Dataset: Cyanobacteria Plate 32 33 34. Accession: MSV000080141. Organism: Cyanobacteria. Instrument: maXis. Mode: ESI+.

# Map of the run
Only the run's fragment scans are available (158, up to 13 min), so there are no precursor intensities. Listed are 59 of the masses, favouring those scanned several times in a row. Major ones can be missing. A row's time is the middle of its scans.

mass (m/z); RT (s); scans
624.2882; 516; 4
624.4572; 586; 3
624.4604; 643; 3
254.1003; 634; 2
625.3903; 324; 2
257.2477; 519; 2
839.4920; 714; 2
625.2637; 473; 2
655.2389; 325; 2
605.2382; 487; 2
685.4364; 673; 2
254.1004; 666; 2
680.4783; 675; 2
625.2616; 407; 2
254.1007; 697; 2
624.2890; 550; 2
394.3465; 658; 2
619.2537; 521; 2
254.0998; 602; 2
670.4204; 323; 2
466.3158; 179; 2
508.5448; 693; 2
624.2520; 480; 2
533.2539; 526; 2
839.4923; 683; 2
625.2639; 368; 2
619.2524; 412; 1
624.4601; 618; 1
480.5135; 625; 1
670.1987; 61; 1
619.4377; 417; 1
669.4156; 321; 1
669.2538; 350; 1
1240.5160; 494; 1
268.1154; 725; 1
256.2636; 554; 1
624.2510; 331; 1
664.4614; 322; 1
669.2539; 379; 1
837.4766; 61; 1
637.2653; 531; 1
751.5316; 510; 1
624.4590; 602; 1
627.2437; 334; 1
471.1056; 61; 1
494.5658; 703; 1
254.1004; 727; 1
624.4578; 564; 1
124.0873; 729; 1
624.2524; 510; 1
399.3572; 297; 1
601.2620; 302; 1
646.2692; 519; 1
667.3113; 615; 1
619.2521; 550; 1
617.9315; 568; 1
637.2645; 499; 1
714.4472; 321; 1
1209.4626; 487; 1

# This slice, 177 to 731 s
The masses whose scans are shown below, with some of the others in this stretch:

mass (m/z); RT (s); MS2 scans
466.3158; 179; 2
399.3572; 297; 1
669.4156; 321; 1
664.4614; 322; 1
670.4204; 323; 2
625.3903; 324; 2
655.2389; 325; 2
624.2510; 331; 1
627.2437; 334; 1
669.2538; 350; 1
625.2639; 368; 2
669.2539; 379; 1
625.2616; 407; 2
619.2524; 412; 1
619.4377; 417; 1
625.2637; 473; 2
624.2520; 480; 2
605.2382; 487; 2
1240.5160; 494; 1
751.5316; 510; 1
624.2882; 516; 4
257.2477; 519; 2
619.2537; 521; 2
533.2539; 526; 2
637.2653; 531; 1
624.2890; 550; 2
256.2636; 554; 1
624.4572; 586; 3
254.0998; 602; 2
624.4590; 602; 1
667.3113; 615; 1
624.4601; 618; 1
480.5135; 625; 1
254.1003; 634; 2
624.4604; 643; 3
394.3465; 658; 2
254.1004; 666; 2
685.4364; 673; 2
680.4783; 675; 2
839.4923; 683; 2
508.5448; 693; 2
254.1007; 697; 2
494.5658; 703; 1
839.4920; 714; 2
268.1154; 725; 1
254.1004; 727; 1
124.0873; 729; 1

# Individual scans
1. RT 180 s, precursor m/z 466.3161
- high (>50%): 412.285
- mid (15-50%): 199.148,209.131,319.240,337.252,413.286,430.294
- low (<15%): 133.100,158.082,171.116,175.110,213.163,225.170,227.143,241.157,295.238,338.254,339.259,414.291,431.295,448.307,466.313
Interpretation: Neutral formula C26H43NO6 ([M+H]+); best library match glycocholic acid, SMILES CC(CCC(=O)NCC(=O)O)C1CCC2C3C(O)CC4CC(O)CCC4(C)C3CC(O)C12C.
Peak formulas, by exact mass:
171.116 C13H15+
199.148 C15H19+
209.131 C16H17+
213.163 C16H21+
227.143 C16H19O+
319.240 C24H31+
337.252 C24H33O+
412.285 C26H38NO3+ (3 H2O lost)
430.294 C26H40NO4+ (2 H2O lost)
448.307 C26H42NO5+ (H2O lost)
466.313 C26H44NO6+ (precursor)

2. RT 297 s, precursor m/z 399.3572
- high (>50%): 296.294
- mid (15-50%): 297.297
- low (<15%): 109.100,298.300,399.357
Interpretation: [M+H]+ of C23H46N2O3; probably pendecamaine, CCCCCCCCCCCCCCCC(=O)NCCC[N+](C)(C)CC(=O)[O-] or a near isomer. Estimated probability 0.80.
Peak formulas, by exact mass:
296.294 C19H38NO+
399.357 C23H47N2O3+ (precursor)

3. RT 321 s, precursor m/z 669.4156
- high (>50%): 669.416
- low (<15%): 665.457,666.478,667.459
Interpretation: The ion is C34H62NaO11+. Another ion of the same compound would help confirm this.

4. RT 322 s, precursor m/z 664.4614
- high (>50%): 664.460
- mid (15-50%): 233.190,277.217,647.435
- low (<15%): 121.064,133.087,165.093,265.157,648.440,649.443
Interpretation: The ion is C34H66NO11+. Estimated probability 0.97.
Peak formulas, by exact mass:
121.064 C8H9O+
133.087 C6H13O3+
233.190 C16H25O+
265.157 C19H21O+
277.217 C18H29O2+
647.435 C34H63O11+ (NH3 lost)
664.460 C34H66NO11+ (precursor)

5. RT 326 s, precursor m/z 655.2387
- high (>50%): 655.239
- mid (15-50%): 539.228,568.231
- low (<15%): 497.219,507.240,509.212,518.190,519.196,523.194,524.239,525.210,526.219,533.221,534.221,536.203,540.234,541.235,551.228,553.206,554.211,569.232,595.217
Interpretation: Neutral losses: C2H4O2 to 595.217, C5H8O4 to 523.194.

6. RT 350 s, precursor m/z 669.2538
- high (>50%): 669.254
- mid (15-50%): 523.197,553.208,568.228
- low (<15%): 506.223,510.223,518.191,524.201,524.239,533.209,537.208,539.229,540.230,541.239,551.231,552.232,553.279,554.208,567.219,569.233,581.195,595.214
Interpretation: Neutral losses: C5H8O4 to 537.208, C6H10O4 to 523.197.

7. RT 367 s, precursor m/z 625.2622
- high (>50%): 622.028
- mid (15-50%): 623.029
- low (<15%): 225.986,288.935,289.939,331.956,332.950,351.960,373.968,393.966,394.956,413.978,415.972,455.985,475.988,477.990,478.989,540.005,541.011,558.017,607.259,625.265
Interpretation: Ion formula probably C35H37N4O7+. This scan alone may not settle the call. Much of the strong signal is not assigned to this ion.

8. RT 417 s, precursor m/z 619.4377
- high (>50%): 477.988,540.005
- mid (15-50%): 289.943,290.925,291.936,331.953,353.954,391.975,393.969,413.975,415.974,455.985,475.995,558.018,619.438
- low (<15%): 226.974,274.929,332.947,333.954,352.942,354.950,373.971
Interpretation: Ion formula probably C31H64NaO10+. Another ion of the same compound would help confirm this. Much of the strong signal is not assigned to this ion.

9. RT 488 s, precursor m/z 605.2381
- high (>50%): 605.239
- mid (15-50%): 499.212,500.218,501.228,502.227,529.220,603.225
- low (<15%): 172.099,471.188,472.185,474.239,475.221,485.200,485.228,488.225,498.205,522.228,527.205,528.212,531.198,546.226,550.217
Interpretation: Likely formula C35H32N4O6 ([M+H]+, ion C35H33N4O6+). This scan alone may not settle the call. Estimated probability 0.77.
Peak formulas, by exact mass:
172.099 C11H12N2+•
471.188 C28H27N2O5+
472.185 C27H26N3O5+
474.239 C33H32NO2+
485.200 C31H25N4O2+
488.225 C33H30NO3+
500.218 C29H30N3O5+
502.227 C33H30N2O3+•
522.228 C33H32NO5+ (C2HN3O lost)
527.205 C33H27N4O3+ (C2H6O3 lost)
528.212 C30H30N3O6+ (C5H3N lost)
605.239 C35H33N4O6+ (precursor)

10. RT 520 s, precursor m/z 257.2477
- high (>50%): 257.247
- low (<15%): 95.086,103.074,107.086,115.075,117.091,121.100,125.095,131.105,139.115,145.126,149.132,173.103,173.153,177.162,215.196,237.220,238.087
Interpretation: Likely formula C16H32O2 ([M+H]+, ion C16H33O2+).

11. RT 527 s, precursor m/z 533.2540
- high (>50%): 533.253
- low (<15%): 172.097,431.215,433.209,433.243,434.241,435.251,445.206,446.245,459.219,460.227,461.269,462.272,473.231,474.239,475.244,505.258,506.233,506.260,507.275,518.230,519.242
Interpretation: Ion formula probably C33H33N4O3+. This scan alone may not settle the call. Estimated probability 0.69.
Peak formulas, by exact mass:
172.097 C8H14NO3+
445.206 C31H27NO2+•
459.219 C30H27N4O+ (C3H6O2 lost)
460.227 C32H30NO2+ (CH3N3O lost)
461.269 C31H33N4+ (C2O3 lost)
473.231 C31H29N4O+ (C2H4O2 lost)
474.239 C31H30N4O+•
505.258 C32H33N4O2+ (CO lost)
506.233 C31H30N4O3+•
518.230 C32H30N4O3+•
519.242 C32H31N4O3+ (CH2 lost)
533.253 C33H33N4O3+ (precursor)

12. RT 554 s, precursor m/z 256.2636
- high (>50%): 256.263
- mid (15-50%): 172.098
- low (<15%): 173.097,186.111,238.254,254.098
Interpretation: Ion formula probably C16H34NO+.

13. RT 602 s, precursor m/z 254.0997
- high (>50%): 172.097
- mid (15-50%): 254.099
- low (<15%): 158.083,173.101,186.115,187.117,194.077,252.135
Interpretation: Likely formula C10H17NO5 ([M+Na]+, ion C10H17NNaO5+). This scan alone may not settle the call. Estimated probability 0.77.
Peak formulas, by exact mass:
172.097 C8H14NO3+ (C2H3NaO2 lost)
254.099 C10H17NNaO5+ (precursor)
Ranked candidates for C10H17NO5 [M+Na]+:
2-[acetyl(2-acetyloxyethyl)amino]ethyl acetate, CC(=O)OCCN(CCOC(C)=O)C(C)=O 0.33
not listed 0.67

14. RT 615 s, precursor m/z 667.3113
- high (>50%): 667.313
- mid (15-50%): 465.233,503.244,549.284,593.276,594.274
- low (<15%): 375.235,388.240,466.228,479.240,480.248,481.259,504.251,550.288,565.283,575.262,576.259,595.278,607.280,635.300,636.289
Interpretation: Ion formula probably C36H44N4NaO7+. Estimated probability 0.51.
Peak formulas, by exact mass:
466.228 C33H28N3+
565.283 C34H37N4O4+
607.280 C35H40N2NaO6+ (CH4N2O lost)
636.289 C35H41N4NaO6+•
667.313 C36H44N4NaO7+ (precursor)

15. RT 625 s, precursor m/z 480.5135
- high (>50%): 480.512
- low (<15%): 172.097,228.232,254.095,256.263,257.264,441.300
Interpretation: Likely formula C32H65NO ([M+H]+, ion C32H66NO+).

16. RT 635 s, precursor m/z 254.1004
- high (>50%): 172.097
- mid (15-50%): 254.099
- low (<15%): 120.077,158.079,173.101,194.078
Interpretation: Likely formula C10H17NO5 ([M+Na]+, ion C10H17NNaO5+). Estimated probability 0.91.
Peak formulas, by exact mass:
120.077 C6H11NNa+
172.097 C8H14NO3+ (C2H3NaO2 lost)
194.078 C8H13NNaO3+ (C2H4O2 lost)
254.099 C10H17NNaO5+ (precursor)
Ranked candidates for C10H17NO5 [M+Na]+:
2-[acetyl(2-acetyloxyethyl)amino]ethyl acetate, CC(=O)OCCN(CCOC(C)=O)C(C)=O 0.42
(2-acetamido-3-acetyloxybutyl) acetate, CC(=O)NC(COC(C)=O)C(C)OC(C)=O 0.04
CC(=O)OCC(COC(C)=O)N(C)C(C)=O (in silico) 0.03
not listed 0.51

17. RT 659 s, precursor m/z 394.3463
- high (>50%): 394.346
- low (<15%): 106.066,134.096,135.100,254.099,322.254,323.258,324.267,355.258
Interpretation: [M+H]+ of C28H43N; best candidate, uncertain: DODPA, CC(C)(C)CC(C)(C)c1ccc(Nc2ccc(C(C)(C)CC(C)(C)C)cc2)cc1. Estimated probability 0.69.
Peak formulas, by exact mass:
106.066 C7H8N+
134.096 C9H12N+
322.254 C23H32N+ (C5H12 lost)
324.267 C23H34N+ (C5H10 lost)
394.346 C28H44N+ (precursor)
Ranked candidates for C28H43N [M+H]+:
DODPA, CC(C)(C)CC(C)(C)c1ccc(Nc2ccc(C(C)(C)CC(C)(C)C)cc2)cc1 0.69
CCCCCC(C)(C)c1ccc(Nc2ccc(C(C)(C)CCCCC)cc2)cc1 0.12
CCC(C)(C)C(C)(C)c1ccc(Nc2ccc(C(C)(C)C(C)(C)CC)cc2)cc1 0.04
not listed 0.15

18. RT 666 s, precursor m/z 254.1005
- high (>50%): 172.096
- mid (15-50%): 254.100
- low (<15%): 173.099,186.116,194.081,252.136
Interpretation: Likely formula C10H17NO5 ([M+Na]+, ion C10H17NNaO5+). Estimated probability 0.91.
Peak formulas, by exact mass:
172.096 C8H14NO3+ (C2H3NaO2 lost)
254.100 C10H17NNaO5+ (precursor)
Ranked candidates for C10H17NO5 [M+Na]+:
2-[acetyl(2-acetyloxyethyl)amino]ethyl acetate, CC(=O)OCCN(CCOC(C)=O)C(C)=O 0.42
(2-acetamido-3-acetyloxybutyl) acetate, CC(=O)NC(COC(C)=O)C(C)OC(C)=O 0.04
CC(=O)OCC(COC(C)=O)N(C)C(C)=O (in silico) 0.03
not listed 0.51

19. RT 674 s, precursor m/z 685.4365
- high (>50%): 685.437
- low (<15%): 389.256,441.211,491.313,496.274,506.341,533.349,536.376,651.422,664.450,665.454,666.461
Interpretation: Ion formula probably C42H63NaO4P+. Another ion of the same compound would help confirm this.

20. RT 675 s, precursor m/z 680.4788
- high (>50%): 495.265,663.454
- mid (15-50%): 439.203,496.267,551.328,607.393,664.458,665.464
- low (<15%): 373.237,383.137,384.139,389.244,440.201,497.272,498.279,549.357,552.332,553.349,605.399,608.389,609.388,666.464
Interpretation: Likely Tris(2,4-di-tert-butylphenyl)phosphate, CC(C)(C)c1ccc(OP(=O)(Oc2ccc(C(C)(C)C)cc2C(C)(C)C)Oc2ccc(C(C)(C)C)cc2C(C)(C)C)c(C(C)(C)C)c1 (C42H63O4P, [M+NH4]+). Estimated probability 0.83.
Peak formulas, by exact mass:
439.203 C26H32O4P+
440.201 C25H31NO4P+
495.265 C30H40O4P+
498.279 C29H41NO4P+
551.328 C34H48O4P+
607.393 C38H56O4P+ (C4H11N lost)
608.389 C37H55NO4P+ (C5H12 lost)
663.454 C42H64O4P+ (NH3 lost)
Ranked candidates for C42H63O4P [M+NH4]+:
Tris(2,4-di-tert-butylphenyl)phosphate, CC(C)(C)c1ccc(OP(=O)(Oc2ccc(C(C)(C)C)cc2C(C)(C)C)Oc2ccc(C(C)(C)C)cc2C(C)(C)C)c(C(C)(C)C)c1 0.83
not listed 0.17

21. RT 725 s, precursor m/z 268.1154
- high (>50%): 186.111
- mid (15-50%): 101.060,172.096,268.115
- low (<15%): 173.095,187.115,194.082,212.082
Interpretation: Likely formula C11H19NO5 ([M+Na]+, ion C11H19NNaO5+). Estimated probability 0.96.
Peak formulas, by exact mass:
101.060 C5H9O2+
172.096 C8H14NO3+ (C3H5NaO2 lost)
186.111 C9H16NO3+ (C2H3NaO2 lost)
194.082 C10H12NO3+
268.115 C11H19NNaO5+ (precursor)
Ranked candidates for C11H19NO5 [M+Na]+:
CCC(=O)OCCN(CCOC(C)=O)C(C)=O (in silico) 0.11
2-[formyl(2-propanoyloxyethyl)amino]ethyl propanoate, CCC(=O)OCCN(C=O)CCOC(=O)CC 0.09
not listed 0.80

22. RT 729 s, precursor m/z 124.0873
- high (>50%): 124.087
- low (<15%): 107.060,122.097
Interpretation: Likely formula C6H9N3 ([M+H]+, ion C6H10N3+). Estimated probability 0.97.
Peak formulas, by exact mass:
107.060 C6H7N2+ (NH3 lost)
124.087 C6H10N3+ (precursor)
Ranked candidates for C6H9N3 [M+H]+:
benzene-1,3,5-triamine, Nc1cc(N)cc(N)c1 0.29
benzene-1,2,4-triamine, Nc1ccc(N)c(N)c1 0.16
benzene-1,2,3-triamine, Nc1cccc(N)c1N 0.05
not listed 0.50

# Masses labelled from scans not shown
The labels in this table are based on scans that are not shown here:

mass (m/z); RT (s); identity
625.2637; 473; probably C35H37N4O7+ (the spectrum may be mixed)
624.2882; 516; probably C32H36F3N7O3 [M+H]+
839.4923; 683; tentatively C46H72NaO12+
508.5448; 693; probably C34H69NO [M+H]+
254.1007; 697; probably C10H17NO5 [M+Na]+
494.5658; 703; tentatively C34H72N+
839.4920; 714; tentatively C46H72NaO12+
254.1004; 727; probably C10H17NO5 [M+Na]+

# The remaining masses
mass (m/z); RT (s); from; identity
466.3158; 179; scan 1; putatively glycocholic acid, C26H43NO6 [M+H]+
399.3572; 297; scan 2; likely pendecamaine or an isomer, C23H46N2O3 [M+H]+, usually a lab contaminant
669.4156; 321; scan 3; probably C34H62NaO11+
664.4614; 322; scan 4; C34H66NO11+
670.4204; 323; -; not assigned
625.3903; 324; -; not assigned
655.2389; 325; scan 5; not assigned
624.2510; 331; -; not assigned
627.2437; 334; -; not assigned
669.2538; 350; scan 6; not assigned
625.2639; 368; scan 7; tentatively C35H37N4O7+ (the spectrum may be mixed)
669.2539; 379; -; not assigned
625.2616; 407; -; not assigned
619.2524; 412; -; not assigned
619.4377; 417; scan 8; tentatively C31H64NaO10+ (the spectrum may be mixed)
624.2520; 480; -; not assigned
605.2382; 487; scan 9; probably C35H32N4O6 [M+H]+
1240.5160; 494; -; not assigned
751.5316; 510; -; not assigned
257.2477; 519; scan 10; probably C16H32O2 [M+H]+
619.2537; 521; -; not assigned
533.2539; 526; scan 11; tentatively C33H33N4O3+
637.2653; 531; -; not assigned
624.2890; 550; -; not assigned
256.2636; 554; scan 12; tentatively C16H34NO+
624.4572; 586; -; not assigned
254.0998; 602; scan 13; probably C10H17NO5 [M+Na]+
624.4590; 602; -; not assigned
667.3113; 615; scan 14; tentatively C36H44N4NaO7+
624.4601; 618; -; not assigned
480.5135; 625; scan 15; probably C32H65NO [M+H]+
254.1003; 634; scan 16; probably C10H17NO5 [M+Na]+
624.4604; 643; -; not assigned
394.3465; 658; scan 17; tentatively DODPA, C28H43N [M+H]+, usually a lab contaminant
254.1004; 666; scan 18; probably C10H17NO5 [M+Na]+
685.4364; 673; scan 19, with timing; probably [M+Na]+ of the molecule that gives 680.4783 (likely Tris(2,4-di-tert-butylphenyl)phosphate), usually a lab contaminant
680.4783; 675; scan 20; likely Tris(2,4-di-tert-butylphenyl)phosphate, C42H63O4P [M+NH4]+, usually a lab contaminant
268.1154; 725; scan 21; probably C11H19NO5 [M+Na]+
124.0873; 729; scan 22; probably C6H9N3 [M+H]+

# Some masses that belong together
- At 675 s, 2 masses probably come from one molecule, likely Tris(2,4-di-tert-butylphenyl)phosphate (C42H63O4P), usually a lab contaminant: 680.4783 [M+NH4]+ and 685.4364 [M+Na]+.